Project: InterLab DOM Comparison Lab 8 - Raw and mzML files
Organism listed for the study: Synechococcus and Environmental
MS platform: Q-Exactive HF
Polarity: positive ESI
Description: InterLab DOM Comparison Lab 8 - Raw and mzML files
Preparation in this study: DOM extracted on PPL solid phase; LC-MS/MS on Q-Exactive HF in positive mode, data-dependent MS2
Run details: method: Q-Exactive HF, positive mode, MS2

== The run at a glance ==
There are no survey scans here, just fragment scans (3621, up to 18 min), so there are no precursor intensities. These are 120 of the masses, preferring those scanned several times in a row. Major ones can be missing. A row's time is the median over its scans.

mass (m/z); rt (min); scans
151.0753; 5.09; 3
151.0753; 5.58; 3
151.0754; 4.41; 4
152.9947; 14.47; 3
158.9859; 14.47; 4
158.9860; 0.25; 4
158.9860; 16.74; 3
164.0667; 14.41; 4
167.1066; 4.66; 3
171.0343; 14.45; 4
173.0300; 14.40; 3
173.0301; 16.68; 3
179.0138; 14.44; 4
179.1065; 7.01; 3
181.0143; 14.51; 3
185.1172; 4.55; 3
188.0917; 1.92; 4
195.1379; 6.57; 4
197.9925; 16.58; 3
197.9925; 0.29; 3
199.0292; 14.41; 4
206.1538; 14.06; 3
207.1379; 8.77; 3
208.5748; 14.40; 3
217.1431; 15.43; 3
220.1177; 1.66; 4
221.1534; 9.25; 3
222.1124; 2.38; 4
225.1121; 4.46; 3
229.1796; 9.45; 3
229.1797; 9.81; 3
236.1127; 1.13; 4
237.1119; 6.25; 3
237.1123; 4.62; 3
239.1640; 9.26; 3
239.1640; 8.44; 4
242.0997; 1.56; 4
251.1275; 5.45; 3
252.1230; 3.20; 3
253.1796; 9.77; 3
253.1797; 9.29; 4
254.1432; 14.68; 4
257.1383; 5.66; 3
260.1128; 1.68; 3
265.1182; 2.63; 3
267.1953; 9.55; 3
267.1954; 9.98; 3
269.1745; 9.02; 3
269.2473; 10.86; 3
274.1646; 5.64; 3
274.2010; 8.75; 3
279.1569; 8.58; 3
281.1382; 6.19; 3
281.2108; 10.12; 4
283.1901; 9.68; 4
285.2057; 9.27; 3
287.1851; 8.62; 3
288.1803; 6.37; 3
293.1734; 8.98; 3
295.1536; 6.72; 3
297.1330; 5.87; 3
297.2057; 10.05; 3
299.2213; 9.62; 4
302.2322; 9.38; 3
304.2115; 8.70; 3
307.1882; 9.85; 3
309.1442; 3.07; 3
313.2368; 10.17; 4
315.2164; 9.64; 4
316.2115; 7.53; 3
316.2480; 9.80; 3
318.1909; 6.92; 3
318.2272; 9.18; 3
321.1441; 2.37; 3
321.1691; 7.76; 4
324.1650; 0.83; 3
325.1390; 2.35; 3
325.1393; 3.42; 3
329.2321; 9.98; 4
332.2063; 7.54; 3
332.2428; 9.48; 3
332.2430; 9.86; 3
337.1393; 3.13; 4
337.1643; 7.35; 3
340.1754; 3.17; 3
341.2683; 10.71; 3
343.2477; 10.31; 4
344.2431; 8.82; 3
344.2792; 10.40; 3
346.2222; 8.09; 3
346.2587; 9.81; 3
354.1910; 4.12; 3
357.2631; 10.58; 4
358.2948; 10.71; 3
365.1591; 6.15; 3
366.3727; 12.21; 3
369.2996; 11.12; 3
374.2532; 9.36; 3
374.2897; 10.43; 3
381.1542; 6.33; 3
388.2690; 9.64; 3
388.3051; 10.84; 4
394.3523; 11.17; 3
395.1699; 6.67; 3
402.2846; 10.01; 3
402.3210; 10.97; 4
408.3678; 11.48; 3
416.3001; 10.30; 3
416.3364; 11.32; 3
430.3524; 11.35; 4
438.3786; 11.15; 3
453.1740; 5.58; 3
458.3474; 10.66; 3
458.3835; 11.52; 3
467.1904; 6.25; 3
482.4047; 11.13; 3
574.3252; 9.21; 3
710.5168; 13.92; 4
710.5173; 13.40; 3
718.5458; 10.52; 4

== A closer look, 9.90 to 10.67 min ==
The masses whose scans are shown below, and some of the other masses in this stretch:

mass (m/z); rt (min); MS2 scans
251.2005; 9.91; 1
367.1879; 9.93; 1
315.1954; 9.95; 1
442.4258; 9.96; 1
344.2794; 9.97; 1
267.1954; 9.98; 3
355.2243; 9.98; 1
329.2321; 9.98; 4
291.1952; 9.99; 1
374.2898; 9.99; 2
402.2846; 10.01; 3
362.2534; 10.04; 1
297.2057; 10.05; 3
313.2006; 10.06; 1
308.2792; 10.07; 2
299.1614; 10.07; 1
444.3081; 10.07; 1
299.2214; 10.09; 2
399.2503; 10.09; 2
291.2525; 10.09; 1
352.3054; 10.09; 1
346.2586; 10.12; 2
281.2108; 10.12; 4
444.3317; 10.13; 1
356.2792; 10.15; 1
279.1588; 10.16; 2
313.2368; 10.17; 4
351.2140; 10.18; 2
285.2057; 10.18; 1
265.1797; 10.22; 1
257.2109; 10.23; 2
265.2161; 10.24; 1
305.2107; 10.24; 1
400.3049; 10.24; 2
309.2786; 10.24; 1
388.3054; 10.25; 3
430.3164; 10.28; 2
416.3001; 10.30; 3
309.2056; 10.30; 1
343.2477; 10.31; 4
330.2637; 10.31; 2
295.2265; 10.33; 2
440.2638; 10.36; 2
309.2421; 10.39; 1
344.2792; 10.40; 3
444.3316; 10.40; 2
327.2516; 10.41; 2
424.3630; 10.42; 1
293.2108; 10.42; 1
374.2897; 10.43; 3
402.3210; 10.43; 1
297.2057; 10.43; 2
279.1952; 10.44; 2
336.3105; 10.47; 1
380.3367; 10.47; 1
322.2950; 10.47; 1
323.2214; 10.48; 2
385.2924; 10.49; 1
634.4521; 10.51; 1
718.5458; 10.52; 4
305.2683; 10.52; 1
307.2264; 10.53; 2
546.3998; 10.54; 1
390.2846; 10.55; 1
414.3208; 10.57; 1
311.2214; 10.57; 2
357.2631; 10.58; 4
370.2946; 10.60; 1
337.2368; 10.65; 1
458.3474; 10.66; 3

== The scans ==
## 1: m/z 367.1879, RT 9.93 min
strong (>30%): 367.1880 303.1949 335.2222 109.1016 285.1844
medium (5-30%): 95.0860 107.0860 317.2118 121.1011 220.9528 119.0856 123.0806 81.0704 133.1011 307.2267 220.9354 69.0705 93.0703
Likely formula C18H32O5 ([M+K]+, ion C18H32KO5+). This ion alone may not settle the call. Confidence 0.81.
Fragment ions:
  367.1880 C18H32KO5+ precursor
  133.1011 C10H13+
  123.0806 C8H11O+
  121.1011 C9H13+
  119.0856 C9H11+
  109.1016 C8H13+
  107.0860 C8H11+
  95.0860 C7H11+
  93.0703 C7H9+
  81.0704 C6H9+
  69.0705 C5H9+

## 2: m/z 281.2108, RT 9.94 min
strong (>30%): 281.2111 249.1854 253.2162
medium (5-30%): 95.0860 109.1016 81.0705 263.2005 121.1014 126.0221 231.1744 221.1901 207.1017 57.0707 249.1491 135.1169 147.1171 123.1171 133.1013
The ion is C17H29O3+. Confidence 1.00.
Fragment ions:
  281.2111 C17H29O3+ precursor
  263.2005 C17H27O2+
  253.2162 C16H29O2+
  249.1854 C16H25O2+
  231.1744 C16H23O+
  221.1901 C15H25O+
  147.1171 C11H15+
  135.1169 C10H15+
  133.1013 C10H13+
  123.1171 C9H15+
  121.1014 C9H13+
  109.1016 C8H13+
  95.0860 C7H11+
  81.0705 C6H9+
  57.0707 C4H9+

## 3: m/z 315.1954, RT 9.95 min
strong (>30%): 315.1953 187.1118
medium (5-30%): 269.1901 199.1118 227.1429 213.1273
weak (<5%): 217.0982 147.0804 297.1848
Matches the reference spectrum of 1,4a-dimethyl-9-oxo-7-propan-2-yl-3,4,10,10a-tetrahydro-2H-phenanthrene-1-carboxylic acid. Formula C20H26O3, ion [M+H]+, structure c12ccc(C(C)C)cc1C(=O)CC1C(C)(C(=O)O)CCCC21C. Class: Prenol lipids.
Fragment ions:
  315.1953 C20H27O3+ precursor
  269.1901 C19H25O+
  227.1429 C16H19O+
  213.1273 C15H17O+
  199.1118 C14H15O+
  187.1118 C13H15O+
  147.0804 C10H11O+

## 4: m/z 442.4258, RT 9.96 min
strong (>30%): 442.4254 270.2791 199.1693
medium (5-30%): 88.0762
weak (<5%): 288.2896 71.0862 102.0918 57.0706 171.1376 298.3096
Best ion formula, uncertain: C27H56NO3+. Confidence 0.79.
Fragment ions:
  442.4254 C27H56NO3+ precursor
  288.2896 C17H38NO2+
  270.2791 C17H36NO+
  199.1693 C12H23O2+
  102.0918 C5H12NO+
  88.0762 C4H10NO+
  71.0862 C5H11+

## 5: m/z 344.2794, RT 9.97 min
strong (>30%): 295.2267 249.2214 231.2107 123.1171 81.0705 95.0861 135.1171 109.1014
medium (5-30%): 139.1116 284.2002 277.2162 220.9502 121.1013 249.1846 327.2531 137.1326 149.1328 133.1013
The ion is C19H38NO4+. Confidence 1.00.
Fragment ions:
  327.2531 C19H35O4+
  295.2267 C18H31O3+
  277.2162 C18H29O2+
  249.2214 C17H29O+
  249.1846 C16H25O2+
  231.2107 C17H27+
  149.1328 C11H17+
  139.1116 C9H15O+
  137.1326 C10H17+
  135.1171 C10H15+
  133.1013 C10H13+
  123.1171 C9H15+
  121.1013 C9H13+
  109.1014 C8H13+
  95.0861 C7H11+
  81.0705 C6H9+

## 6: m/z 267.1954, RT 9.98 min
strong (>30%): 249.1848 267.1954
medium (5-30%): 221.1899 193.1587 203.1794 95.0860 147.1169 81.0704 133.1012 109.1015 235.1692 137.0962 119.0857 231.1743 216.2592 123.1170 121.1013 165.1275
The ion is C16H27O3+. May be an in-source fragment. Confidence 1.00.
Fragment ions:
  267.1954 C16H27O3+ precursor
  249.1848 C16H25O2+
  235.1692 C15H23O2+
  231.1743 C16H23O+
  221.1899 C15H25O+
  203.1794 C15H23+
  193.1587 C13H21O+
  165.1275 C11H17O+
  147.1169 C11H15+
  137.0962 C9H13O+
  133.1012 C10H13+
  123.1170 C9H15+
  121.1013 C9H13+
  119.0857 C9H11+
  109.1015 C8H13+
  95.0860 C7H11+
  81.0704 C6H9+

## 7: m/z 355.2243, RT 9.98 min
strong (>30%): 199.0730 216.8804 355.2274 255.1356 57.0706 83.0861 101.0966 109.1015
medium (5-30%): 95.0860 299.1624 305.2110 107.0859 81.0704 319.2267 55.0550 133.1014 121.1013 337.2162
Neutral losses: C4H8 to 299.1624. Low-mass fragments fit 133.1014 C10H13+, 121.1013 C9H13+, 109.1015 C8H13+, 107.0859 C8H11+, 101.0966 C6H13O+, 95.0860 C7H11+, 83.0861 C6H11+, 81.0704 C6H9+.

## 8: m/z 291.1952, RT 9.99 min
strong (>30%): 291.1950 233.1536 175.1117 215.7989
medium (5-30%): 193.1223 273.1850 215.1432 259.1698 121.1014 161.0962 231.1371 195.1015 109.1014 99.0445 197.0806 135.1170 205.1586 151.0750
The ion is C18H27O3+. Confidence 0.99.
Fragment ions:
  291.1950 C18H27O3+ precursor
  273.1850 C18H25O2+
  259.1698 C17H23O2+
  233.1536 C15H21O2+
  215.1432 C15H19O+
  205.1586 C14H21O+
  195.1015 C11H15O3+
  193.1223 C12H17O2+
  175.1117 C12H15O+
  161.0962 C11H13O+
  151.0750 C9H11O2+
  135.1170 C10H15+
  121.1014 C9H13+
  109.1014 C8H13+
  99.0445 C5H7O2+

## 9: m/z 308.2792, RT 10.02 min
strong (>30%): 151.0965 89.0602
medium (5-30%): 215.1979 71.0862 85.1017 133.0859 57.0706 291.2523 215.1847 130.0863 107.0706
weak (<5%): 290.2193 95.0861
Likely formula C16H34O4 ([M+NH4]+, ion C16H38NO4+). Confidence 0.94. Class: Organooxygen compounds.
Candidates for C16H34O4 [M+NH4]+, with the chance of each:
  2-[2-(2-decoxyethoxy)ethoxy]ethanol, CCCCCCCCCCOCCOCCOCCO 49%
  2-[2-[2-(8-methylnonoxy)ethoxy]ethoxy]ethanol, CC(C)CCCCCCCOCCOCCOCCO 14%
  2-[2-[2-(3-methylnonoxy)ethoxy]ethoxy]ethanol, CCCCCCC(C)CCOCCOCCOCCO 6%
  2-[2-[2-(7-methylnonoxy)ethoxy]ethoxy]ethanol, CCC(C)CCCCCCOCCOCCOCCO 4%
  none of these 27%
Fragment ions:
  151.0965 C6H15O4+
  107.0706 C4H11O3+
  85.1017 C6H13+
  71.0862 C5H11+
  57.0706 C4H9+

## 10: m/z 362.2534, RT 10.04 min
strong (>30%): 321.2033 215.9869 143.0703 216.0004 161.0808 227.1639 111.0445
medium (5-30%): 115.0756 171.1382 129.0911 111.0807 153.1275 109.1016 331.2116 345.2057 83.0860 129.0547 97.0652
Likely formula C18H32O6 ([M+NH4]+, ion C18H36NO6+). Confidence 0.77.
Fragment ions:
  331.2116 C17H31O6+
  227.1639 C13H23O3+
  171.1382 C10H19O2+
  161.0808 C7H13O4+
  153.1275 C10H17O+
  143.0703 C7H11O3+
  129.0911 C7H13O2+
  129.0547 C6H9O3+
  115.0756 C6H11O2+
  111.0807 C7H11O+
  111.0445 C6H7O2+
  109.1016 C8H13+
  97.0652 C6H9O+
  83.0860 C6H11+

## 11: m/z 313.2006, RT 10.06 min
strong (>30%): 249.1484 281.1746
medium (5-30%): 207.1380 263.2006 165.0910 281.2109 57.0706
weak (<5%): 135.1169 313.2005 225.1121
Likely formula C17H28O5 ([M+H]+, ion C17H29O5+). Confidence 0.87.
Fragment ions:
  313.2005 C17H29O5+ precursor
  281.1746 C16H25O4+
  249.1484 C15H21O3+
  207.1380 C13H19O2+
  165.0910 C10H13O2+
  57.0706 C4H9+

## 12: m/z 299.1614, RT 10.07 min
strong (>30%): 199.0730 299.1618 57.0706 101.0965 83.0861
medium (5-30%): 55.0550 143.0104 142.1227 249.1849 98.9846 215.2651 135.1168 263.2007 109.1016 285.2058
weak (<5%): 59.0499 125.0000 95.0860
The ion is C12H28O6P+. Confidence 1.00. Class: Organic phosphoric acids and derivatives.
Fragment ions:
  299.1618 C12H28O6P+ precursor
  199.0730 C6H16O5P+
  143.0104 C2H8O5P+
  135.1168 C10H15+
  125.0000 C2H6O4P+
  109.1016 C8H13+
  101.0965 C6H13O+
  98.9846 H4O4P+
  83.0861 C6H11+
  59.0499 C3H7O+
  57.0706 C4H9+
  55.0550 C4H7+

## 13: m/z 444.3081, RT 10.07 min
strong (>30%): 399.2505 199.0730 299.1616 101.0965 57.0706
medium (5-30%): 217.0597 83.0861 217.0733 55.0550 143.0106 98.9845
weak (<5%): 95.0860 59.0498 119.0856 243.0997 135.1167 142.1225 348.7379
Likely formula C20H43O7P ([M+NH4]+, ion C20H47NO7P+). Confidence 0.87.
Fragment ions:
  399.2505 C18H40O7P+
  299.1616 C12H28O6P+
  199.0730 C6H16O5P+
  143.0106 C2H8O5P+
  101.0965 C6H13O+
  98.9845 H4O4P+
  95.0860 C7H11+
  83.0861 C6H11+
  59.0498 C3H7O+
  57.0706 C4H9+
  55.0550 C4H7+

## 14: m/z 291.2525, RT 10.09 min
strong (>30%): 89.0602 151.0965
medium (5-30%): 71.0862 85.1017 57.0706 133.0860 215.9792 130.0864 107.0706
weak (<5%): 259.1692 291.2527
Elutes with scan 9, and the two masses fit one molecule, C16H34O4, as [M+NH4]+ there and [M+H]+ here. [M+H]+ of C16H34O4; probably 2-[2-(2-decoxyethoxy)ethoxy]ethanol, CCCCCCCCCCOCCOCCOCCO or a near isomer. Confidence 0.71. Class: Organooxygen compounds.
Fragment ions:
  291.2527 C16H35O4+ precursor
  151.0965 C6H15O4+
  107.0706 C4H11O3+
  85.1017 C6H13+
  71.0862 C5H11+
  57.0706 C4H9+

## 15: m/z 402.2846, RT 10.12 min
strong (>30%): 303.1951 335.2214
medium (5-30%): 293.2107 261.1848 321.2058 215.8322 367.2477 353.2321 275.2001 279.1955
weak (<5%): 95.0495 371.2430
Likely formula C21H36O6 ([M+NH4]+, ion C21H40NO6+).

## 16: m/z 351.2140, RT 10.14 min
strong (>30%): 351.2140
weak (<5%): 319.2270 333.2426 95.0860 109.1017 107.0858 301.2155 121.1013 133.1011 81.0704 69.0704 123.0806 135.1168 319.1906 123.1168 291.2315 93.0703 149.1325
Likely formula C18H32O5 ([M+Na]+, ion C18H32NaO5+). This ion alone may not settle the call. Confidence 0.79.
Fragment ions:
  351.2140 C18H32NaO5+ precursor
  149.1325 C11H17+
  135.1168 C10H15+
  133.1011 C10H13+
  123.1168 C9H15+
  123.0806 C8H11O+
  121.1013 C9H13+
  109.1017 C8H13+
  107.0858 C8H11+
  95.0860 C7H11+
  93.0703 C7H9+
  81.0704 C6H9+
  69.0704 C5H9+

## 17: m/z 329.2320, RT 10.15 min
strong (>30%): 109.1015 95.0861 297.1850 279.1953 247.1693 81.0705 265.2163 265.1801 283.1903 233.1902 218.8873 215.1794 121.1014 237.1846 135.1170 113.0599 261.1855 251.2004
This mass peaks at the same time as that of scan 1, and the two masses fit one molecule, C18H32O5, as [M+K]+ there and [M+H]+ here. The ion is then C18H33O5+.
Fragment ions:
  283.1903 C16H27O4+
  279.1953 C17H27O3+
  265.2163 C17H29O2+
  265.1801 C16H25O3+
  261.1855 C17H25O2+
  251.2004 C16H27O2+
  247.1693 C16H23O2+
  237.1846 C15H25O2+
  233.1902 C16H25O+
  215.1794 C16H23+
  135.1170 C10H15+
  121.1014 C9H13+
  113.0599 C6H9O2+
  109.1015 C8H13+
  95.0861 C7H11+
  81.0705 C6H9+

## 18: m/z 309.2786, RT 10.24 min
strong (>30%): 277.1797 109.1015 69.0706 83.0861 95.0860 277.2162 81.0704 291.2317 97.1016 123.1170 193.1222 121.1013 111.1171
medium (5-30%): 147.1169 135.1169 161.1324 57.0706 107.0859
The ion is C20H37O2+. Confidence 1.00.
Fragment ions:
  161.1324 C12H17+
  147.1169 C11H15+
  135.1169 C10H15+
  123.1170 C9H15+
  121.1013 C9H13+
  111.1171 C8H15+
  109.1015 C8H13+
  107.0859 C8H11+
  97.1016 C7H13+
  95.0860 C7H11+
  83.0861 C6H11+
  81.0704 C6H9+
  69.0706 C5H9+
  57.0706 C4H9+

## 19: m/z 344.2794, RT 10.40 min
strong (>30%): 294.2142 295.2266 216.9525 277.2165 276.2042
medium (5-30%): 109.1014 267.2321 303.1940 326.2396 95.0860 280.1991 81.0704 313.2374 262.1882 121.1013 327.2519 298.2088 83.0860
Likely formula C19H34O4 ([M+NH4]+, ion C19H38NO4+). Confidence 0.93.
Fragment ions:
  313.2374 C18H33O4+
  295.2266 C18H31O3+
  277.2165 C18H29O2+
  267.2321 C17H31O2+
  121.1013 C9H13+
  109.1014 C8H13+
  95.0860 C7H11+
  83.0860 C6H11+
  81.0704 C6H9+

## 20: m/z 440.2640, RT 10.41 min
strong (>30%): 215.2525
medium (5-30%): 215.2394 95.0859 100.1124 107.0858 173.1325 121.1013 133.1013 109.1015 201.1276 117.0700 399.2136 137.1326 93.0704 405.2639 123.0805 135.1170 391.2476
The ion is C23H38NO7+. A better scan would help confirm this.

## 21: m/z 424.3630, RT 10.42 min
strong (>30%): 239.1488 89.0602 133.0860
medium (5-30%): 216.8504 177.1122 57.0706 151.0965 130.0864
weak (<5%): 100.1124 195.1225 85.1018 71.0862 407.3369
[M+NH4]+ of C22H46O6; probably Laureth-5, CCCCCCCCCCCCOCCOCCOCCOCCOCCO or a near isomer. Confidence 0.76. Class: Organooxygen compounds.
Candidates for C22H46O6 [M+NH4]+, with the chance of each:
  Laureth-5, CCCCCCCCCCCCOCCOCCOCCOCCOCCO 47%
  CCCCCCCCCCC(C)OCCOCCOCCOCCOCCO 17%
  CCCCCCCCCC(CC)OCCOCCOCCOCCOCCO 9%
  CCCCCCCC(CCCC)OCCOCCOCCOCCOCCO 4%
  none of these 23%
Fragment ions:
  239.1488 C10H23O6+
  195.1225 C8H19O5+
  151.0965 C6H15O4+
  85.1018 C6H13+
  71.0862 C5H11+
  57.0706 C4H9+

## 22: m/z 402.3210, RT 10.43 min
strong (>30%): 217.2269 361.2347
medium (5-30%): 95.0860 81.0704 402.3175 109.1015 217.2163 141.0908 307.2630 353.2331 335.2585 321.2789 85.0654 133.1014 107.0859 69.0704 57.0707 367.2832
The ion is C22H44NO5+. A better scan would help confirm this.

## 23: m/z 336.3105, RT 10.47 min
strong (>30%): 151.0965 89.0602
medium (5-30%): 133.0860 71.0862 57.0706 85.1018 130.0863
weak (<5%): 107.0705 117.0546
[M+NH4]+ of C18H38O4; probably Triethylene Glycol Monododecyl Ether, CCCCCCCCCCCCOCCOCCOCCO or a near isomer. Confidence 0.70. Class: Organooxygen compounds.
Fragment ions:
  151.0965 C6H15O4+
  107.0705 C4H11O3+
  85.1018 C6H13+
  71.0862 C5H11+
  57.0706 C4H9+

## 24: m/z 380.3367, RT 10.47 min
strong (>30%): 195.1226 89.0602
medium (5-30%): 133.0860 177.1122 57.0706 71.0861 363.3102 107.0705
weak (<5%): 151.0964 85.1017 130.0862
[M+NH4]+ of C20H42O5; a weak lead is 3,6,9,12-Tetraoxatetracosan-1-ol, CCCCCCCCCCCCOCCOCCOCCOCCO or something close to it. Confidence 0.68.
Fragment ions:
  363.3102 C20H43O5+
  195.1226 C8H19O5+
  151.0964 C6H15O4+
  107.0705 C4H11O3+
  71.0861 C5H11+
  57.0706 C4H9+

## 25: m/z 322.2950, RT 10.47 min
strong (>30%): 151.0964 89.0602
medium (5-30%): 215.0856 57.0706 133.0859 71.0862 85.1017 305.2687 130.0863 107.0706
[M+NH4]+ of C17H36O4; probably 2-[2-(2-undecoxyethoxy)ethoxy]ethanol, CCCCCCCCCCCOCCOCCOCCO or a near isomer. Confidence 0.72. Class: Organooxygen compounds.
Fragment ions:
  305.2687 C17H37O4+
  151.0964 C6H15O4+
  107.0706 C4H11O3+
  85.1017 C6H13+
  71.0862 C5H11+
  57.0706 C4H9+

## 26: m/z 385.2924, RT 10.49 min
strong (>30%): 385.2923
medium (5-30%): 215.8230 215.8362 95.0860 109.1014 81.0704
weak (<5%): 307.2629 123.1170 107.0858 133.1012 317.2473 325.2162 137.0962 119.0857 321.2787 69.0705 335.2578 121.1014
Comes out with scan 24, and together they fit one molecule, C20H42O5, as [M+NH4]+ there and [M+Na]+ here. So this ion is probably C20H42NaO5+.
Fragment ions:
  385.2923 C20H42NaO5+ precursor
  307.2629 C20H35O2+
  137.0962 C9H13O+
  133.1012 C10H13+
  123.1170 C9H15+
  121.1014 C9H13+
  119.0857 C9H11+
  109.1014 C8H13+
  107.0858 C8H11+
  95.0860 C7H11+
  81.0704 C6H9+
  69.0705 C5H9+

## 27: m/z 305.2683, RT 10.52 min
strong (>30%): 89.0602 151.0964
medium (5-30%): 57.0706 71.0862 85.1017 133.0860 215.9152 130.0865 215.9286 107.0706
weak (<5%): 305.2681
Comes out with scan 25, and the two masses fit one molecule, C17H36O4, as [M+NH4]+ there and [M+H]+ here. [M+H]+ of C17H36O4; probably 2-[2-(2-undecoxyethoxy)ethoxy]ethanol, CCCCCCCCCCCOCCOCCOCCO or a near isomer. Confidence 0.70. Class: Organooxygen compounds.
Fragment ions:
  305.2681 C17H37O4+ precursor
  151.0964 C6H15O4+
  107.0706 C4H11O3+
  85.1017 C6H13+
  71.0862 C5H11+
  57.0706 C4H9+

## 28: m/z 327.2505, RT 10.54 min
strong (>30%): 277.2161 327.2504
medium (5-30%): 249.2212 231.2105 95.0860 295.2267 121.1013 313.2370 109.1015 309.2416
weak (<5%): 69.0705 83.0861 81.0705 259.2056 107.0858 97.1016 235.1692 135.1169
Elutes with scan 25, and together they fit one molecule, C17H36O4, as [M+NH4]+ there and [M+Na]+ here. So this ion is probably C17H36NaO4+.

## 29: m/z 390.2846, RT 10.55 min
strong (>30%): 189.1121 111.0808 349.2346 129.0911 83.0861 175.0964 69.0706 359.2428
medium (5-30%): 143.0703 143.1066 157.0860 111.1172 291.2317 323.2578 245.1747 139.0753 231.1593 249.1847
Likely formula C20H36O6 ([M+NH4]+, ion C20H40NO6+). Confidence 0.83.
Fragment ions:
  359.2428 C19H35O6+
  291.2317 C19H31O2+
  245.1747 C13H25O4+
  231.1593 C12H23O4+
  189.1121 C9H17O4+
  175.0964 C8H15O4+
  157.0860 C8H13O3+
  143.1066 C8H15O2+
  143.0703 C7H11O3+
  139.0753 C8H11O2+
  129.0911 C7H13O2+
  111.1172 C8H15+
  111.0808 C7H11O+
  83.0861 C6H11+
  69.0706 C5H9+

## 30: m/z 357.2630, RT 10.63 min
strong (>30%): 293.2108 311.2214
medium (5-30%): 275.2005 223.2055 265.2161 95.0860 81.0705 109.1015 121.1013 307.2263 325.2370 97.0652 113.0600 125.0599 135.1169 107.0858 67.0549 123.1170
Likely formula C20H36O5 ([M+H]+, ion C20H37O5+). Confidence 0.89.
Fragment ions:
  325.2370 C19H33O4+
  311.2214 C18H31O4+
  293.2108 C18H29O3+
  275.2005 C18H27O2+
  265.2161 C17H29O2+
  223.2055 C15H27O+
  135.1169 C10H15+
  125.0599 C7H9O2+
  123.1170 C9H15+
  121.1013 C9H13+
  113.0600 C6H9O2+
  109.1015 C8H13+
  107.0858 C8H11+
  97.0652 C6H9O+
  95.0860 C7H11+
  81.0705 C6H9+
  67.0549 C5H7+

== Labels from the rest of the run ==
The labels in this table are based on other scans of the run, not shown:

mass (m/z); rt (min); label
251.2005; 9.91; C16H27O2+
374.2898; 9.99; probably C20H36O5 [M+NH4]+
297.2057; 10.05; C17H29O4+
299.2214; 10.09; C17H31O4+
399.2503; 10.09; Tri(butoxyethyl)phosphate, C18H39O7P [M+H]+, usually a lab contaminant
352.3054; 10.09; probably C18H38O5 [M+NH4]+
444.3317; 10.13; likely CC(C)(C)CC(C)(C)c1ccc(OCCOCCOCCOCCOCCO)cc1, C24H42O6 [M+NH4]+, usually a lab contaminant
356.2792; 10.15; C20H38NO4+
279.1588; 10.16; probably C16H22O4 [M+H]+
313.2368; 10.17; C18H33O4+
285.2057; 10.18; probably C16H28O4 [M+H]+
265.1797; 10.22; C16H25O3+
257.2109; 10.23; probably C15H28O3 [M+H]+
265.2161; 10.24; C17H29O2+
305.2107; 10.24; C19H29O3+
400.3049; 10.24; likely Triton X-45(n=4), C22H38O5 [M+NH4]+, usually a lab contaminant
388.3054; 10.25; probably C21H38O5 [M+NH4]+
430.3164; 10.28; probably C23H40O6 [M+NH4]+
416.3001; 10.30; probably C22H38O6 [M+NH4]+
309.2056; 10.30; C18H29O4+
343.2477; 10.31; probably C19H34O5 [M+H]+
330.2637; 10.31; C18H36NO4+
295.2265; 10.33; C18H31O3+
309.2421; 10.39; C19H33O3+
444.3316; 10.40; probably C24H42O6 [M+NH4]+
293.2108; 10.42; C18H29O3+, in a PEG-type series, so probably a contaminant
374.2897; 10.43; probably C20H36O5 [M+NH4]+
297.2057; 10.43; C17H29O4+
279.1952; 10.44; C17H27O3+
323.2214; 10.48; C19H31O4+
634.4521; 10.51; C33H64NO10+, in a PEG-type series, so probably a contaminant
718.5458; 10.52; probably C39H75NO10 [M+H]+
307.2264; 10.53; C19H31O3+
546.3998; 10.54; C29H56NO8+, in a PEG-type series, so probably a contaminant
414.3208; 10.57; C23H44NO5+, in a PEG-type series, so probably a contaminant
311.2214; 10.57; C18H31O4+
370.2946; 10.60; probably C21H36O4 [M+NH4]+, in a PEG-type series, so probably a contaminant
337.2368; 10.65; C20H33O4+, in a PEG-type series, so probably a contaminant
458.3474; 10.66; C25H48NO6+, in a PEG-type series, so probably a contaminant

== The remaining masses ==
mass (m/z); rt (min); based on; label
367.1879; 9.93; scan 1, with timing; probably [M+K]+ of the molecule that gives 329.2321 (C18H32O5)
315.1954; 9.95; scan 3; putatively 1,4a-dimethyl-9-oxo-7-propan-2-yl-3,4,10,10a-tetrahydro-2H-phenanthrene-1-carboxylic acid, C20H26O3 [M+H]+
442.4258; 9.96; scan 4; tentatively C27H56NO3+
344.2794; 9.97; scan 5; C19H38NO4+
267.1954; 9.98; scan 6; C16H27O3+
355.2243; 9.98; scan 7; unknown
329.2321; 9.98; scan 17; probably C18H32O5 [M+H]+
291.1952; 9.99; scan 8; C18H27O3+
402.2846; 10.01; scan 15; probably C21H36O6 [M+NH4]+
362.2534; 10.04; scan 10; probably C18H32O6 [M+NH4]+
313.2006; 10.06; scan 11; probably C17H28O5 [M+H]+
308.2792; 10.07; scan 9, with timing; probably [M+NH4]+ of the molecule that gives 291.2525 (likely 2-[2-(2-decoxyethoxy)ethoxy]ethanol or an isomer), usually a lab contaminant
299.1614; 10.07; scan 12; C12H28O6P+
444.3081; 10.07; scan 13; probably C20H43O7P [M+NH4]+
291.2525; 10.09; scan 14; likely 2-[2-(2-decoxyethoxy)ethoxy]ethanol or an isomer, C16H34O4 [M+H]+, usually a lab contaminant
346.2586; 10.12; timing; probably [M+NH4]+ of the molecule that gives 351.2140 (C18H32O5)
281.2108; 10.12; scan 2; C17H29O3+
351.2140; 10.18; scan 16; probably C18H32O5 [M+Na]+
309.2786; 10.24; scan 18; C20H37O2+
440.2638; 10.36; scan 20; probably C23H38NO7+
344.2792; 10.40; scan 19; probably C19H34O4 [M+NH4]+
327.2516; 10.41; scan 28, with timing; probably C17H36NaO4+, though it may just be [M+H]+ of the molecule that gives 344.2792 (C19H34O4)
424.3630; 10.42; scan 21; likely Laureth-5 or an isomer, C22H46O6 [M+NH4]+, usually a lab contaminant
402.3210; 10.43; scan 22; probably C22H44NO5+
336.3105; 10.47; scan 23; likely Triethylene Glycol Monododecyl Ether or an isomer, C18H38O4 [M+NH4]+, usually a lab contaminant
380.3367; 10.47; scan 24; tentatively 3,6,9,12-Tetraoxatetracosan-1-ol or an isomer, C20H42O5 [M+NH4]+, usually a lab contaminant
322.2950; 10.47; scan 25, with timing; probably [M+NH4]+ of the molecule that gives 305.2683 (likely 2-[2-(2-undecoxyethoxy)ethoxy]ethanol or an isomer), usually a lab contaminant
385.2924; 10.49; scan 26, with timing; probably [M+Na]+ of the molecule that gives 380.3367 (tentatively 3,6,9,12-Tetraoxatetracosan-1-ol or an isomer), usually a lab contaminant
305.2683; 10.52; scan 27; likely 2-[2-(2-undecoxyethoxy)ethoxy]ethanol or an isomer, C17H36O4 [M+H]+, usually a lab contaminant
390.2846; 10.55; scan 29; probably C20H36O6 [M+NH4]+
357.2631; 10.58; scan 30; probably C20H36O5 [M+H]+

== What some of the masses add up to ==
- At 9.98 min, 2 masses probably come from one molecule, C18H32O5: 329.2321 [M+H]+ and 367.1879 [M+K]+.
- At 10.09 min, 2 masses probably come from one molecule, likely 2-[2-(2-decoxyethoxy)ethoxy]ethanol or an isomer (C16H34O4), usually a lab contaminant: 291.2525 [M+H]+ and 308.2792 [M+NH4]+.
- At 10.18 min, 2 masses probably come from one molecule, C18H32O5: 351.2140 [M+Na]+ and 346.2586 [M+NH4]+.
- At 10.47 min, 2 masses probably come from one molecule, tentatively 3,6,9,12-Tetraoxatetracosan-1-ol or an isomer (C20H42O5), usually a lab contaminant: 380.3367 [M+NH4]+ and 385.2924 [M+Na]+.
- At 10.52 min, 2 masses probably come from one molecule, likely 2-[2-(2-undecoxyethoxy)ethoxy]ethanol or an isomer (C17H36O4), usually a lab contaminant: 305.2683 [M+H]+ and 322.2950 [M+NH4]+.